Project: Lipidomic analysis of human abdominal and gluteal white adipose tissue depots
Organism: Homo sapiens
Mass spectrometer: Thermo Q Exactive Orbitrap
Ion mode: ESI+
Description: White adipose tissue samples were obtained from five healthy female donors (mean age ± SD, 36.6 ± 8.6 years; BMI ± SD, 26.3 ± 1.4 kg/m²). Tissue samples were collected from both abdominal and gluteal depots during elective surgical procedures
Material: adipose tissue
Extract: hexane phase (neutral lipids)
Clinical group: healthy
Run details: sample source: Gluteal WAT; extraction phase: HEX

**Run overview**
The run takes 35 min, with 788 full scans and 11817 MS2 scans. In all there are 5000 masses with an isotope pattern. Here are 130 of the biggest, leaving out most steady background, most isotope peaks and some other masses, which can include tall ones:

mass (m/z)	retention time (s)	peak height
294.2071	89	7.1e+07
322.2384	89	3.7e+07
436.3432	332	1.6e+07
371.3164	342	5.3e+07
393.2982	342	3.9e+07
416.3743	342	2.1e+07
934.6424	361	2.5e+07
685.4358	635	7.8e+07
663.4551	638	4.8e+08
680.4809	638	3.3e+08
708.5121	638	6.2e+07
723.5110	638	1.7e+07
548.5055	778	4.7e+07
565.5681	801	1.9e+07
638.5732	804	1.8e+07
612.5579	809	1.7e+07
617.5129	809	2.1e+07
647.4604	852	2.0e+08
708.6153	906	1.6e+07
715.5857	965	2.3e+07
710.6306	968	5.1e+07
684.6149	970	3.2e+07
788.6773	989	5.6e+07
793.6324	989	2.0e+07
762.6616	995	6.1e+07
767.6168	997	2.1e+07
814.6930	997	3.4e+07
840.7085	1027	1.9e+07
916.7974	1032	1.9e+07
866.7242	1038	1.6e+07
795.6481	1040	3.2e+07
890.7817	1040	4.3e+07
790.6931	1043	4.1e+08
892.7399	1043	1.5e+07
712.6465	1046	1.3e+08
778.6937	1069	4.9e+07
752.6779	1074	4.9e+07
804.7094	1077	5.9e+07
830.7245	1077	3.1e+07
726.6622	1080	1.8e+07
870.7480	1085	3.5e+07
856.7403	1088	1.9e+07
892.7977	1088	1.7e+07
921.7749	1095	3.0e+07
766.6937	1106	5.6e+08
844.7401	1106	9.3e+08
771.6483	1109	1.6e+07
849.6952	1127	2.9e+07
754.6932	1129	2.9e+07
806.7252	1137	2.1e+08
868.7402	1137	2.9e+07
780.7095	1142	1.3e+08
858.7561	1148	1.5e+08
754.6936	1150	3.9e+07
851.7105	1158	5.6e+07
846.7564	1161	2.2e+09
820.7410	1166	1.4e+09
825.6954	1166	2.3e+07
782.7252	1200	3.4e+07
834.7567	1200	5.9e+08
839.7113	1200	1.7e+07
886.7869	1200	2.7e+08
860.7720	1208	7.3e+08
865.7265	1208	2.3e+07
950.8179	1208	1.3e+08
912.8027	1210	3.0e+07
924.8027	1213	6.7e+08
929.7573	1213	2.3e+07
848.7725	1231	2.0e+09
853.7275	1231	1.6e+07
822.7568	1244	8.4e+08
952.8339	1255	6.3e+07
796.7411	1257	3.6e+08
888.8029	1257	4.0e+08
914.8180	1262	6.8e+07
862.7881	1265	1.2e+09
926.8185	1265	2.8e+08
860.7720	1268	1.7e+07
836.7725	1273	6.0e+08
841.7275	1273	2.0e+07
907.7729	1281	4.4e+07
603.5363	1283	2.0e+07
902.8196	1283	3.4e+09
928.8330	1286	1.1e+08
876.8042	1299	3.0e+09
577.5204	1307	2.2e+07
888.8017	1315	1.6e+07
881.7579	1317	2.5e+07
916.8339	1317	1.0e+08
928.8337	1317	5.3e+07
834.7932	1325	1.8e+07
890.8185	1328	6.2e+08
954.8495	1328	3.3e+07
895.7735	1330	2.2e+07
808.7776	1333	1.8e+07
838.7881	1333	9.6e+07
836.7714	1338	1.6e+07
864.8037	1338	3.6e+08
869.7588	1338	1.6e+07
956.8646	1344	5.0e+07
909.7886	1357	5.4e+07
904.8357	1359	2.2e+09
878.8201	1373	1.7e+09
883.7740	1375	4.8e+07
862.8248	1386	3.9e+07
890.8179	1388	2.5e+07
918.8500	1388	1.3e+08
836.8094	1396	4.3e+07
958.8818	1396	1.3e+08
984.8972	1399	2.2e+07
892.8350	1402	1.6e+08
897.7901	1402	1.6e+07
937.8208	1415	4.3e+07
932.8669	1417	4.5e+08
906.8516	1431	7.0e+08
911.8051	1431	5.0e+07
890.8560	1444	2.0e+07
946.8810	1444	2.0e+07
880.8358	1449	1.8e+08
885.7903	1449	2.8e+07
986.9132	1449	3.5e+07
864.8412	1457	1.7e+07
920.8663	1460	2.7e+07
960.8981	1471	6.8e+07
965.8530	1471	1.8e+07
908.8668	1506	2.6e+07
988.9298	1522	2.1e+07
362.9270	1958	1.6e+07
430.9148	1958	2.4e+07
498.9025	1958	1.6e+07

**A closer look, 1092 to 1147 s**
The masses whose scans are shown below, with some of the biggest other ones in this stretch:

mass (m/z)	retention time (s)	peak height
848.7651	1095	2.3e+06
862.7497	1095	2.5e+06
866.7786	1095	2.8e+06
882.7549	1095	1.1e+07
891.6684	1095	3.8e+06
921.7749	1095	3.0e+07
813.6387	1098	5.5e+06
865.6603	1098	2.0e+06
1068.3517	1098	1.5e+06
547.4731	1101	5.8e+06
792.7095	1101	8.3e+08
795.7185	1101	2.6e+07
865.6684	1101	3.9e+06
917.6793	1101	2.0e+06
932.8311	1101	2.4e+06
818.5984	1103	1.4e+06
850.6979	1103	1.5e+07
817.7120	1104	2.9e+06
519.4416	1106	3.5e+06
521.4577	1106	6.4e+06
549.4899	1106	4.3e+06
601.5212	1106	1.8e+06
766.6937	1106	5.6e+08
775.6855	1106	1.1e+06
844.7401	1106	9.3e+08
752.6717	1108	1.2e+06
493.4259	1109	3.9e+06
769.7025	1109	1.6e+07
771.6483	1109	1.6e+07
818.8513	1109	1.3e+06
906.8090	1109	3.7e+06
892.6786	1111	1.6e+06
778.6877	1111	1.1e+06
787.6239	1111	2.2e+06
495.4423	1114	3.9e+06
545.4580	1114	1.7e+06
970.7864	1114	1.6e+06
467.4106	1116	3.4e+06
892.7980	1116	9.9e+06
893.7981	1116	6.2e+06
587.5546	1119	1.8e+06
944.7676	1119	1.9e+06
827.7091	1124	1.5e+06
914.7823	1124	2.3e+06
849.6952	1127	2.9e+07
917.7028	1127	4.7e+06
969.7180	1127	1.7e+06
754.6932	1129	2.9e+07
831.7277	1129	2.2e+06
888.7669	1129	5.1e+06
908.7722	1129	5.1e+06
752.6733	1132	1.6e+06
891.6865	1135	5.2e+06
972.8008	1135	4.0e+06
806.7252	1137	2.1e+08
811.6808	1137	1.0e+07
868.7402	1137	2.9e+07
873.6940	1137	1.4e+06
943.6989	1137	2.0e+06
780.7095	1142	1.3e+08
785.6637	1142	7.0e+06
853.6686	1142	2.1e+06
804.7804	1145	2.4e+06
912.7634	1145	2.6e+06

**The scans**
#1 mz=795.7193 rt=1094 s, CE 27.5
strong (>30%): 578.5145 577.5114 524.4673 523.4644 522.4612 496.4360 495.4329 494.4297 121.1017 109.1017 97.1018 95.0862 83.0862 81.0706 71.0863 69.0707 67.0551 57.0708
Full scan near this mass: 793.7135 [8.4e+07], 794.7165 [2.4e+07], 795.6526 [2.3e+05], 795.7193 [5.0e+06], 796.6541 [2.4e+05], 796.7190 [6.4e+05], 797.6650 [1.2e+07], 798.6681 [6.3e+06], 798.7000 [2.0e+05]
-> The ion is C48H95N2O6+. This ion alone may not settle the call. Confidence 0.97.
Peak assignments: 57.0708 C4H9+ | 67.0551 C5H7+ | 69.0707 C5H9+ | 71.0863 C5H11+ | 81.0706 C6H9+ | 83.0862 C6H11+ | 95.0862 C7H11+ | 97.1018 C7H13+ | 109.1017 C8H13+ | 577.5114 C36H67NO4+•

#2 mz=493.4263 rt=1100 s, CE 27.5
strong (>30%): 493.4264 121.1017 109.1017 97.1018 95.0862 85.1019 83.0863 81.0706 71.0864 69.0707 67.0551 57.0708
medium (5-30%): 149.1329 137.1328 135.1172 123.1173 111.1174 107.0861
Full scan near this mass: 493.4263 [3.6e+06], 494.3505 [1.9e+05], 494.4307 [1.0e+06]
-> The ion is C31H57O4+. May be an in-source fragment. Confidence 1.00.
Peak assignments: 57.0708 C4H9+ | 67.0551 C5H7+ | 69.0707 C5H9+ | 71.0864 C5H11+ | 81.0706 C6H9+ | 83.0863 C6H11+ | 85.1019 C6H13+ | 95.0862 C7H11+ | 97.1018 C7H13+ | 107.0861 C8H11+ | 109.1017 C8H13+ | 111.1174 C8H15+ | 137.1328 C10H17+ | 493.4264 C31H57O4+ precursor

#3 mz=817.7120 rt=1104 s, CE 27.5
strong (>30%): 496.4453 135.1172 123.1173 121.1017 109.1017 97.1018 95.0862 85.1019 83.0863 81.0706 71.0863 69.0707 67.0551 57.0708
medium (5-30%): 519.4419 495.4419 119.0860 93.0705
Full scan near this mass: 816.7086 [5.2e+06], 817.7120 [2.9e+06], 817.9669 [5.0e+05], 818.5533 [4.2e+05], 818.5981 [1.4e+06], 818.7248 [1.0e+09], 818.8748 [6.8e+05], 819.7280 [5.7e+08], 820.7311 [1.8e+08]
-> Best ion formula, uncertain: C51H94NO6+.

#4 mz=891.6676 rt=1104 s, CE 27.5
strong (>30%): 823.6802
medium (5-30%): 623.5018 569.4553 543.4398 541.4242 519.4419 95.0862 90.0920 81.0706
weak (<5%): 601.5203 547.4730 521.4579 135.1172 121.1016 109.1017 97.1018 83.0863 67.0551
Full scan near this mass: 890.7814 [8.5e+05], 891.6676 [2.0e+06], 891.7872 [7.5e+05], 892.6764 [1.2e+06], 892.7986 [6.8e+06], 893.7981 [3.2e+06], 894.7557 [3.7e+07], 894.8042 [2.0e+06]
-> By mass alone: 95.0862 C7H11+, 90.0920 C4H12NO+, 81.0706 C6H9+.

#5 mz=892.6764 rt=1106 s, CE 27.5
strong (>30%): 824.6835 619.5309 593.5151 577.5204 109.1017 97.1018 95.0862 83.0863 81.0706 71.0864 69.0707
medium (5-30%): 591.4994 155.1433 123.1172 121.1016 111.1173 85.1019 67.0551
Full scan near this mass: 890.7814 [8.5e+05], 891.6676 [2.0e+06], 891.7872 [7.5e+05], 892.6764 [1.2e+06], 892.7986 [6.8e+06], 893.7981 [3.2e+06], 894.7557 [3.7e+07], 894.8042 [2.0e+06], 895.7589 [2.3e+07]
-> By mass alone: 111.1173 C8H15+, 109.1017 C8H13+, 97.1018 C7H13+, 95.0862 C7H11+, 85.1019 C6H13+, 83.0863 C6H11+, 81.0706 C6H9+, 71.0864 C5H11+, 69.0707 C5H9+, 67.0551 C5H7+. The spectrum may be mixed.

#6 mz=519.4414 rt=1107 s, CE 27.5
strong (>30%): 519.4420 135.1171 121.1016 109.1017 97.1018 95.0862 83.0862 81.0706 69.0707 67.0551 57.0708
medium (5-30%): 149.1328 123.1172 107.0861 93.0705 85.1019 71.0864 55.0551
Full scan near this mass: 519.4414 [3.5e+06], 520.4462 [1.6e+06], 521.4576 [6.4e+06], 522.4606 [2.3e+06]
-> The ion is C33H59O4+. Confidence 0.93.
Peak assignments: 55.0551 C4H7+ | 57.0708 C4H9+ | 67.0551 C5H7+ | 69.0707 C5H9+ | 71.0864 C5H11+ | 81.0706 C6H9+ | 83.0862 C6H11+ | 85.1019 C6H13+ | 93.0705 C7H9+ | 95.0862 C7H11+ | 97.1018 C7H13+ | 107.0861 C8H11+ | 109.1017 C8H13+ | 519.4420 C33H59O4+ precursor

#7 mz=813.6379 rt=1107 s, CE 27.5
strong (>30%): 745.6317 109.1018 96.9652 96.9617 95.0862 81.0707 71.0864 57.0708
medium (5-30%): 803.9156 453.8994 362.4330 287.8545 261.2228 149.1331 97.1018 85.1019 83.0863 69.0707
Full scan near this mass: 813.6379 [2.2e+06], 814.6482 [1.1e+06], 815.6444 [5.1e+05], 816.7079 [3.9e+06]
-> Best ion formula, uncertain: C47H90O8P+. A better scan would help confirm this. Confidence 0.71.
Peak assignments: 57.0708 C4H9+ | 69.0707 C5H9+ | 71.0864 C5H11+ | 81.0707 C6H9+ | 83.0863 C6H11+ | 85.1019 C6H13+ | 95.0862 C7H11+ | 97.1018 C7H13+ | 109.1018 C8H13+ | 261.2228 C18H29O+

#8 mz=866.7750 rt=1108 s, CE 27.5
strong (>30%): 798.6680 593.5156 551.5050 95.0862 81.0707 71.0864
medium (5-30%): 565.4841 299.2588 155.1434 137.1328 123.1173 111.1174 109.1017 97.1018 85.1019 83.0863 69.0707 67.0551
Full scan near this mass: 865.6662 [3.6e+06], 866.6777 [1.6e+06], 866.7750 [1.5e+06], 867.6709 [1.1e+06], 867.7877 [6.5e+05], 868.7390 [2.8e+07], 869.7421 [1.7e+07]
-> By mass alone: 137.1328 C10H17+, 111.1174 C8H15+, 109.1017 C8H13+, 97.1018 C7H13+, 95.0862 C7H11+, 85.1019 C6H13+, 83.0863 C6H11+, 81.0707 C6H9+, 71.0864 C5H11+, 69.0707 C5H9+, 67.0551 C5H7+. The spectrum may be mixed.

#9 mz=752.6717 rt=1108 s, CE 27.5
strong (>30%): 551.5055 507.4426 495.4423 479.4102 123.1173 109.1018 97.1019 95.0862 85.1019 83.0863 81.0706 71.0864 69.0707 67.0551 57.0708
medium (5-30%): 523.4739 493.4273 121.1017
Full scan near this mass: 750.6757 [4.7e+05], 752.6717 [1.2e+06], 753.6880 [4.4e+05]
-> By mass alone: 109.1018 C8H13+, 97.1019 C7H13+, 95.0862 C7H11+, 85.1019 C6H13+, 83.0863 C6H11+, 81.0706 C6H9+, 71.0864 C5H11+, 69.0707 C5H9+, 67.0551 C5H7+, 57.0708 C4H9+.

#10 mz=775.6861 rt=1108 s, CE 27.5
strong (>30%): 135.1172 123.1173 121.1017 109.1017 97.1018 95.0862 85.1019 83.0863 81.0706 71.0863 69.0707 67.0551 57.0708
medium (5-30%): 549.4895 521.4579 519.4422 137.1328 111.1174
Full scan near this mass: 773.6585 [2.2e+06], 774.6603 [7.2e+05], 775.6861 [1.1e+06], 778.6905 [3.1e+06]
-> Ion C49H91O6+, likely [M+H]+ of C49H90O6; structure open. Confidence 0.95.
Peak assignments: 57.0708 C4H9+ | 67.0551 C5H7+ | 69.0707 C5H9+ | 71.0863 C5H11+ | 81.0706 C6H9+ | 83.0863 C6H11+ | 85.1019 C6H13+ | 95.0862 C7H11+ | 97.1018 C7H13+ | 109.1017 C8H13+ | 111.1174 C8H15+ | 137.1328 C10H17+ | 519.4422 C33H59O4+ | 521.4579 C33H61O4+ | 549.4895 C35H65O4+

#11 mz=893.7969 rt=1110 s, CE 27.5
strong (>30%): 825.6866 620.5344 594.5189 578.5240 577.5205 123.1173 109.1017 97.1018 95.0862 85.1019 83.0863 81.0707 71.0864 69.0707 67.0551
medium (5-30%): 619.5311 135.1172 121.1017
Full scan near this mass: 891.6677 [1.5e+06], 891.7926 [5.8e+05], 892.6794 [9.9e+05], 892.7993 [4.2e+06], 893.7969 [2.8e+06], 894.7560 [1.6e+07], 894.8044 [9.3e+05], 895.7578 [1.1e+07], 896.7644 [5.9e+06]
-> By mass alone: 109.1017 C8H13+, 97.1018 C7H13+, 95.0862 C7H11+, 85.1019 C6H13+, 83.0863 C6H11+, 81.0707 C6H9+, 71.0864 C5H11+, 69.0707 C5H9+, 67.0551 C5H7+.

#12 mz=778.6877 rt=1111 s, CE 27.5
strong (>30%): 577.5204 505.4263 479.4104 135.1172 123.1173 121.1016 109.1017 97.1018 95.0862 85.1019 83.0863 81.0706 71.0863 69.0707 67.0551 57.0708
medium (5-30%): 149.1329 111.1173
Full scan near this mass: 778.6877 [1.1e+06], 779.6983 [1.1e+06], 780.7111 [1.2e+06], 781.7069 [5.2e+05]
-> By mass alone: 111.1173 C8H15+, 109.1017 C8H13+, 97.1018 C7H13+, 95.0862 C7H11+, 85.1019 C6H13+, 83.0863 C6H11+, 81.0706 C6H9+, 71.0863 C5H11+, 69.0707 C5H9+, 67.0551 C5H7+, 57.0708 C4H9+.

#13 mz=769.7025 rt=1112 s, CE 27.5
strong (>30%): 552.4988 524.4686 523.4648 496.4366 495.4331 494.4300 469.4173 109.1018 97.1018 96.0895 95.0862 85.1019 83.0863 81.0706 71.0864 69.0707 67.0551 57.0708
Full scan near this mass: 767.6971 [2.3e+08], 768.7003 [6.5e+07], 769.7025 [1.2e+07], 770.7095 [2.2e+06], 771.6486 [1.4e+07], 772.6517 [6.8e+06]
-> The ion is C46H93N2O6+. This ion alone may not settle the call. Confidence 0.94.
Peak assignments: 57.0708 C4H9+ | 67.0551 C5H7+ | 69.0707 C5H9+ | 71.0864 C5H11+ | 81.0706 C6H9+ | 83.0863 C6H11+ | 85.1019 C6H13+ | 95.0862 C7H11+ | 97.1018 C7H13+ | 109.1018 C8H13+ | 524.4686 C32H62NO4+

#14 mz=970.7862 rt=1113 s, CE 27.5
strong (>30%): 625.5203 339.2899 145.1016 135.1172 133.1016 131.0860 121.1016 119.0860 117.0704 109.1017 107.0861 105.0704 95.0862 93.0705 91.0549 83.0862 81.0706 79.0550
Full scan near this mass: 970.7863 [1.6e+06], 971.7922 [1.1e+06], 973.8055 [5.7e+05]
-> The ion is C63H104NO6+. Confidence 1.00.
Peak assignments: 79.0550 C6H7+ | 81.0706 C6H9+ | 83.0862 C6H11+ | 91.0549 C7H7+ | 93.0705 C7H9+ | 95.0862 C7H11+ | 105.0704 C8H9+ | 107.0861 C8H11+ | 109.1017 C8H13+ | 117.0704 C9H9+ | 119.0860 C9H11+ | 131.0860 C10H11+ | 133.1016 C10H13+ | 145.1016 C11H13+ | 625.5203 C41H69O4+

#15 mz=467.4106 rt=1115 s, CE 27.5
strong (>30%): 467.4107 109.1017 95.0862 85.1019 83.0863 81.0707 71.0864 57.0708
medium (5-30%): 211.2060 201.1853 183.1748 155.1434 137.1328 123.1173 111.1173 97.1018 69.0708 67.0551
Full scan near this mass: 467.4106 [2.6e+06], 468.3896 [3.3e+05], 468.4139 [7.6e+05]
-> The ion is C29H55O4+. Confidence 1.00.
Peak assignments: 57.0708 C4H9+ | 67.0551 C5H7+ | 69.0708 C5H9+ | 71.0864 C5H11+ | 81.0707 C6H9+ | 83.0863 C6H11+ | 85.1019 C6H13+ | 95.0862 C7H11+ | 97.1018 C7H13+ | 109.1017 C8H13+ | 111.1173 C8H15+ | 137.1328 C10H17+ | 155.1434 C10H19O+ | 183.1748 C12H23O+ | 201.1853 C12H25O2+ | 211.2060 C14H27O+ | 467.4107 C29H55O4+ precursor

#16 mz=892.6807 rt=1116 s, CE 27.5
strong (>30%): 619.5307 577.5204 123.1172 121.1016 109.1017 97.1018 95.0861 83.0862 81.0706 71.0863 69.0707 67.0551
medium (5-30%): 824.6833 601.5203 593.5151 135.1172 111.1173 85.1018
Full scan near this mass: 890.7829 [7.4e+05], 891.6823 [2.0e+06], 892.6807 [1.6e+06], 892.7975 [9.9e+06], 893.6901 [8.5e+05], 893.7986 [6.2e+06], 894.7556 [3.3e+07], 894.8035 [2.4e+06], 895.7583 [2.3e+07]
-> The ion is C54H95KNO6+. This ion alone may not settle the call. Confidence 0.90.
Peak assignments: 67.0551 C5H7+ | 69.0707 C5H9+ | 71.0863 C5H11+ | 81.0706 C6H9+ | 83.0862 C6H11+ | 85.1018 C6H13+ | 95.0861 C7H11+ | 97.1018 C7H13+ | 109.1017 C8H13+ | 111.1173 C8H15+ | 577.5204 C37H69O4+ | 593.5151 C37H69O5+ | 601.5203 C39H69O4+ | 619.5307 C39H71O5+ | 824.6833 C52H90NO6+ (C2H5K lost)

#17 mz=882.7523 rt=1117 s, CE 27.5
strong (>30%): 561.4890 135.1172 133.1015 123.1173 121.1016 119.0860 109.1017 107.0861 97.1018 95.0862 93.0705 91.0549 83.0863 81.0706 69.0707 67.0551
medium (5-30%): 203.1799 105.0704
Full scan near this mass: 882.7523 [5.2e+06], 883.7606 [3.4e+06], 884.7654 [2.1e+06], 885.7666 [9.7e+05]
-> triacylglycerol; TG 53:6; C56H96O6; [M+NH4]+.
Peak assignments: 67.0551 C5H7+ | 69.0707 C5H9+ | 81.0706 C6H9+ | 83.0863 C6H11+ | 91.0549 C7H7+ | 93.0705 C7H9+ | 95.0862 C7H11+ | 97.1018 C7H13+ | 105.0704 C8H9+ | 107.0861 C8H11+ | 109.1017 C8H13+ | 119.0860 C9H11+ | 133.1015 C10H13+ | 203.1799 C15H23+ | 561.4890 C36H65O4+

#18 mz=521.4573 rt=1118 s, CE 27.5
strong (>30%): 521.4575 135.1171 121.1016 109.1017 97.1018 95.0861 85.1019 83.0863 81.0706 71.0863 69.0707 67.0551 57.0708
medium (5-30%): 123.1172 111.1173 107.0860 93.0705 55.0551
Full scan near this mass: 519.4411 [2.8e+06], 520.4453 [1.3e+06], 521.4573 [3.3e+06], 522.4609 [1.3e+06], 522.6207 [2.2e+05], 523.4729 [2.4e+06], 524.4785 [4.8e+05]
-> The ion is C33H61O4+. Confidence 0.99. Class: Glycerolipids.
Peak assignments: 55.0551 C4H7+ | 57.0708 C4H9+ | 67.0551 C5H7+ | 69.0707 C5H9+ | 71.0863 C5H11+ | 81.0706 C6H9+ | 83.0863 C6H11+ | 85.1019 C6H13+ | 93.0705 C7H9+ | 95.0861 C7H11+ | 97.1018 C7H13+ | 107.0860 C8H11+ | 109.1017 C8H13+ | 111.1173 C8H15+ | 521.4575 C33H61O4+ precursor

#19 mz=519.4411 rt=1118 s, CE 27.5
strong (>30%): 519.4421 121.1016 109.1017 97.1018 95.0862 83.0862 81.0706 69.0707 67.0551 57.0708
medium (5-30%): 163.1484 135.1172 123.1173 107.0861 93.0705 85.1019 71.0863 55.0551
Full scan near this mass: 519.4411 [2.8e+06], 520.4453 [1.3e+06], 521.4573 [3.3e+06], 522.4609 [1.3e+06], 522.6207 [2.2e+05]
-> Ion C33H59O4+, likely [M+H-H2O]+ of C33H60O5; structure open. Confidence 0.92.
Peak assignments: 55.0551 C4H7+ | 57.0708 C4H9+ | 67.0551 C5H7+ | 69.0707 C5H9+ | 71.0863 C5H11+ | 81.0706 C6H9+ | 83.0862 C6H11+ | 85.1019 C6H13+ | 93.0705 C7H9+ | 95.0862 C7H11+ | 97.1018 C7H13+ | 107.0861 C8H11+ | 109.1017 C8H13+ | 163.1484 C12H19+ | 519.4421 C33H59O4+ precursor

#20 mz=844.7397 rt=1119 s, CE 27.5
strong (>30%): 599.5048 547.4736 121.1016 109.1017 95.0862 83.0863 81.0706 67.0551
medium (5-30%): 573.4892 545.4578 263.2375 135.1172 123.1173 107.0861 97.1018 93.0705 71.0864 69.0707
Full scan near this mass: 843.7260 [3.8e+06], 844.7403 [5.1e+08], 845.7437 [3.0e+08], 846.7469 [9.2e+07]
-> [M+NH4]+ of TG 50:4, C53H94O6 (rule-based lipid annotation).
Peak assignments: 67.0551 C5H7+ | 69.0707 C5H9+ | 71.0864 C5H11+ | 81.0706 C6H9+ | 83.0863 C6H11+ | 93.0705 C7H9+ | 95.0862 C7H11+ | 97.1018 C7H13+ | 107.0861 C8H11+ | 109.1017 C8H13+ | 263.2375 C18H31O+ | 545.4578 C35H61O4+ | 547.4736 C35H63O4+ | 573.4892 C37H65O4+ | 599.5048 C39H67O4+

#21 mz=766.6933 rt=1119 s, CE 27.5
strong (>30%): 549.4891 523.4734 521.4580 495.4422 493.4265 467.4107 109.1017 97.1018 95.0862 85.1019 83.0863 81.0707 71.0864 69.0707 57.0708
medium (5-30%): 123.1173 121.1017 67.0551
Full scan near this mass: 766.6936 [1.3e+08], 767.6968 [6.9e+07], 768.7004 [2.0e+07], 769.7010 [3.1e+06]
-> Level 3: TG 44:1 | C47H88O6 | [M+NH4]+. Sum composition; the individual chains are not resolved.
Peak assignments: 57.0708 C4H9+ | 67.0551 C5H7+ | 69.0707 C5H9+ | 71.0864 C5H11+ | 81.0707 C6H9+ | 83.0863 C6H11+ | 85.1019 C6H13+ | 95.0862 C7H11+ | 97.1018 C7H13+ | 109.1017 C8H13+ | 467.4107 C29H55O4+ | 493.4265 C31H57O4+ | 495.4422 C31H59O4+ | 521.4580 C33H61O4+ | 523.4734 C33H63O4+ | 549.4891 C35H65O4+

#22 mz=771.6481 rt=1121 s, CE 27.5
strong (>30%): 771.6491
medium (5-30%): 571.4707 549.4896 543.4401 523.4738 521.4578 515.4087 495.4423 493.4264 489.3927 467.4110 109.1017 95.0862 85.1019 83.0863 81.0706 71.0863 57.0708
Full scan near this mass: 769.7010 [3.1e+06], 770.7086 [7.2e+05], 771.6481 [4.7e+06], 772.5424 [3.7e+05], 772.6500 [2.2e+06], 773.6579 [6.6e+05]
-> Comes out with scan 21, and together they fit one molecule, C47H88O6, as [M+NH4]+ there and [M+Na]+ here. The ion is then C47H88NaO6+.
Peak assignments: 57.0708 C4H9+ | 71.0863 C5H11+ | 81.0706 C6H9+ | 83.0863 C6H11+ | 85.1019 C6H13+ | 95.0862 C7H11+ | 109.1017 C8H13+ | 489.3927 C29H54NaO4+ | 515.4087 C31H56NaO4+ | 543.4401 C33H60NaO4+ | 571.4707 C35H64NaO4+ | 771.6491 C47H88NaO6+ precursor

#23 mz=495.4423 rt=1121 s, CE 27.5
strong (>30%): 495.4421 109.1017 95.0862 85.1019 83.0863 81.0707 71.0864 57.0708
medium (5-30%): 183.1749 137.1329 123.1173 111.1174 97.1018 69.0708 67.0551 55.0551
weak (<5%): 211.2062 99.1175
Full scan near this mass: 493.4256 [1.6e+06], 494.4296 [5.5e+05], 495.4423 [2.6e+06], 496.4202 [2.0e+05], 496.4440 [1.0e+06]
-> The ion is C31H59O4+. Confidence 1.00. Class: Glycerolipids.
Peak assignments: 55.0551 C4H7+ | 57.0708 C4H9+ | 67.0551 C5H7+ | 69.0708 C5H9+ | 71.0864 C5H11+ | 81.0707 C6H9+ | 83.0863 C6H11+ | 85.1019 C6H13+ | 95.0862 C7H11+ | 97.1018 C7H13+ | 99.1175 C7H15+ | 109.1017 C8H13+ | 111.1174 C8H15+ | 137.1329 C10H17+ | 183.1749 C12H23O+ | 211.2062 C14H27O+ | 495.4421 C31H59O4+ precursor

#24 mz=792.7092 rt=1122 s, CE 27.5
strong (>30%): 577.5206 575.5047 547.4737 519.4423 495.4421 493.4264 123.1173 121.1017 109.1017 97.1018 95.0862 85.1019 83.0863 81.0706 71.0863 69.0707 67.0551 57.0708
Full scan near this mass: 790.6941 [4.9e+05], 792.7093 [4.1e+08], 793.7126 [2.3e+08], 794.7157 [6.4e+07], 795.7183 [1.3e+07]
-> triacylglycerol; TG 46:2; C49H90O6; [M+NH4]+. Sum composition; the individual chains are not resolved.
Peak assignments: 57.0708 C4H9+ | 67.0551 C5H7+ | 69.0707 C5H9+ | 71.0863 C5H11+ | 81.0706 C6H9+ | 83.0863 C6H11+ | 85.1019 C6H13+ | 95.0862 C7H11+ | 97.1018 C7H13+ | 109.1017 C8H13+ | 493.4264 C31H57O4+ | 495.4421 C31H59O4+ | 519.4423 C33H59O4+ | 547.4737 C35H63O4+ | 575.5047 C37H67O4+ | 577.5206 C37H69O4+

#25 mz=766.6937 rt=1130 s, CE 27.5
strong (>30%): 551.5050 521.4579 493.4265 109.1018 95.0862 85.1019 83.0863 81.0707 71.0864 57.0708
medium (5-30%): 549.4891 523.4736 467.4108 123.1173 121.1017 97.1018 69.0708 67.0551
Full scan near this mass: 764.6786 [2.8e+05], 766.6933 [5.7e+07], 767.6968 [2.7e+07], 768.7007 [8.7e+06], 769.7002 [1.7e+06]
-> Level 3: TG 44:1 | C47H88O6 | [M+NH4]+.
Peak assignments: 57.0708 C4H9+ | 67.0551 C5H7+ | 69.0708 C5H9+ | 71.0864 C5H11+ | 81.0707 C6H9+ | 83.0863 C6H11+ | 85.1019 C6H13+ | 95.0862 C7H11+ | 97.1018 C7H13+ | 109.1018 C8H13+ | 467.4108 C29H55O4+ | 493.4265 C31H57O4+ | 521.4579 C33H61O4+ | 523.4736 C33H63O4+ | 549.4891 C35H65O4+ | 551.5050 C35H67O4+

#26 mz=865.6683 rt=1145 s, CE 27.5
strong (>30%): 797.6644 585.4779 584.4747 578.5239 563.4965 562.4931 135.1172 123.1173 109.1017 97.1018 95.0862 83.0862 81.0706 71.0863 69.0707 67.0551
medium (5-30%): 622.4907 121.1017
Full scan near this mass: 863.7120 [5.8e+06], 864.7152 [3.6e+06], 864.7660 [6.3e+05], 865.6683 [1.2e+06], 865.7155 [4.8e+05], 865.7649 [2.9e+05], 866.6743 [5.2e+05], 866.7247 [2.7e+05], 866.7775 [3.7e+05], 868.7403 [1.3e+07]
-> This mass peaks at the same time as that of scan 20, and together they fit one molecule, C53H94O6, as [M+NH4]+ there and [M+K]+ here. The ion is then C53H94KO6+.
Peak assignments: 67.0551 C5H7+ | 69.0707 C5H9+ | 71.0863 C5H11+ | 81.0706 C6H9+ | 83.0862 C6H11+ | 95.0862 C7H11+ | 97.1018 C7H13+ | 109.1017 C8H13+ | 563.4965 C38H68K+ | 578.5239 C39H71K+• | 584.4747 C40H65K+•

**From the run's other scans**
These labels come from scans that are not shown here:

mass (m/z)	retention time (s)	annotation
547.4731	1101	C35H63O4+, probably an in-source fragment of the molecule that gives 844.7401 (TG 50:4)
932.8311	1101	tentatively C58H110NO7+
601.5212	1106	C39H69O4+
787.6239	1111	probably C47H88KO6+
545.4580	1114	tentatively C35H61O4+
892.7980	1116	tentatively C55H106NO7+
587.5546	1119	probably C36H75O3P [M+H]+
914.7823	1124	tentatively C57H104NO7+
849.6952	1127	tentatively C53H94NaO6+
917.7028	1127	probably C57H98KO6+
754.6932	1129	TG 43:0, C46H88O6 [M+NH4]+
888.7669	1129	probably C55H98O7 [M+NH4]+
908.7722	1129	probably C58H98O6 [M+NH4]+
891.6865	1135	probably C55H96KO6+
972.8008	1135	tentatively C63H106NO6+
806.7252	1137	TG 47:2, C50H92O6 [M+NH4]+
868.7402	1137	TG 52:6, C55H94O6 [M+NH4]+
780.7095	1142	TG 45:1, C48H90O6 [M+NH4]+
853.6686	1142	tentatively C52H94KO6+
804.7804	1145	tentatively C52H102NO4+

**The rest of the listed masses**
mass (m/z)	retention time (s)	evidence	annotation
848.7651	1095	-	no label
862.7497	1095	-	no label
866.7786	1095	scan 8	no label
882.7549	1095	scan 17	TG 53:6, C56H96O6 [M+NH4]+
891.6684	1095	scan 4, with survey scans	probably an isotope peak of 889.6699
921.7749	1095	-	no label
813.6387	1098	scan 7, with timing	tentatively C47H90O8P+, though it may just be [M+K]+ of the molecule that gives 792.7095 (TG 46:2)
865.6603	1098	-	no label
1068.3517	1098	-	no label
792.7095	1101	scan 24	TG 46:2, C49H90O6 [M+NH4]+
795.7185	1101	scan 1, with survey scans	probably an isotope peak of 792.7095, and not the ion that its scan alone suggests
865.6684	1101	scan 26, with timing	probably [M+K]+ of the molecule that gives 844.7401 (TG 50:4)
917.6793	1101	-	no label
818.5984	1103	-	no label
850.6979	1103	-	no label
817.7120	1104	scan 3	perhaps an isotope peak of C51H94NO6+
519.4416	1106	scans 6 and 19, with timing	C33H59O4+, probably an in-source fragment of the molecule that gives 792.7095 (TG 46:2)
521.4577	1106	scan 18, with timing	C33H61O4+, probably an in-source fragment of the molecule that gives 766.6937 (TG 44:1)
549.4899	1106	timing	probably an in-source fragment of the molecule that gives 766.6937 (TG 44:1)
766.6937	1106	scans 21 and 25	TG 44:1, C47H88O6 [M+NH4]+
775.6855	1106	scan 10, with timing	probably [M+H]+ of the molecule that gives 792.7095 (TG 46:2)
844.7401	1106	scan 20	TG 50:4, C53H94O6 [M+NH4]+
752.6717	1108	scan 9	no label
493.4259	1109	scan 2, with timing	C31H57O4+, probably an in-source fragment of the molecule that gives 766.6937 (TG 44:1)
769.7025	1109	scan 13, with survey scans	probably an isotope peak of 766.6937, and not the ion that its scan alone suggests
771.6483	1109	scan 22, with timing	probably [M+Na]+ of the molecule that gives 766.6937 (TG 44:1)
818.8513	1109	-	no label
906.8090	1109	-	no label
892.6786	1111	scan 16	probably C54H95KNO6+
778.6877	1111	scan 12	no label
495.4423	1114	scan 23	C31H59O4+
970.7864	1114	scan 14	C63H104NO6+
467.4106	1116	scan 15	C29H55O4+
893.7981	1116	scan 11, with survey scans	probably an isotope peak of 892.7980
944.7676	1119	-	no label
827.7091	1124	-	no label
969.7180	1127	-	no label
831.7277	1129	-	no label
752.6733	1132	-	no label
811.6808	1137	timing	probably [M+Na]+ of the molecule that gives 806.7252 (TG 47:2)
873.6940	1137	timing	probably [M+Na]+ of the molecule that gives 868.7402 (TG 52:6)
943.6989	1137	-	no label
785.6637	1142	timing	probably [M+Na]+ of the molecule that gives 780.7095 (TG 45:1)
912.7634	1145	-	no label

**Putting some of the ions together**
- At 1101 s, 3 masses probably come from one molecule, TG 46:2 (C49H90O6): 792.7095 [M+NH4]+, 775.6855 [M+H]+ and 519.4416 fragment.
- At 1106 s, 3 masses probably come from one molecule, TG 50:4 (C53H94O6): 844.7401 [M+NH4]+, 865.6684 [M+K]+ and 547.4731 fragment.
- At 1106 s, 5 masses probably come from one molecule, TG 44:1 (C47H88O6): 766.6937 [M+NH4]+, 771.6483 [M+Na]+, 493.4259 fragment, 521.4577 fragment and 549.4899 fragment.
- At 1137 s, 2 masses probably come from one molecule, TG 47:2 (C50H92O6): 806.7252 [M+NH4]+ and 811.6808 [M+Na]+.
- At 1137 s, 2 masses probably come from one molecule, TG 52:6 (C55H94O6): 868.7402 [M+NH4]+ and 873.6940 [M+Na]+.
- At 1142 s, 2 masses probably come from one molecule, TG 45:1 (C48H90O6): 780.7095 [M+NH4]+ and 785.6637 [M+Na]+.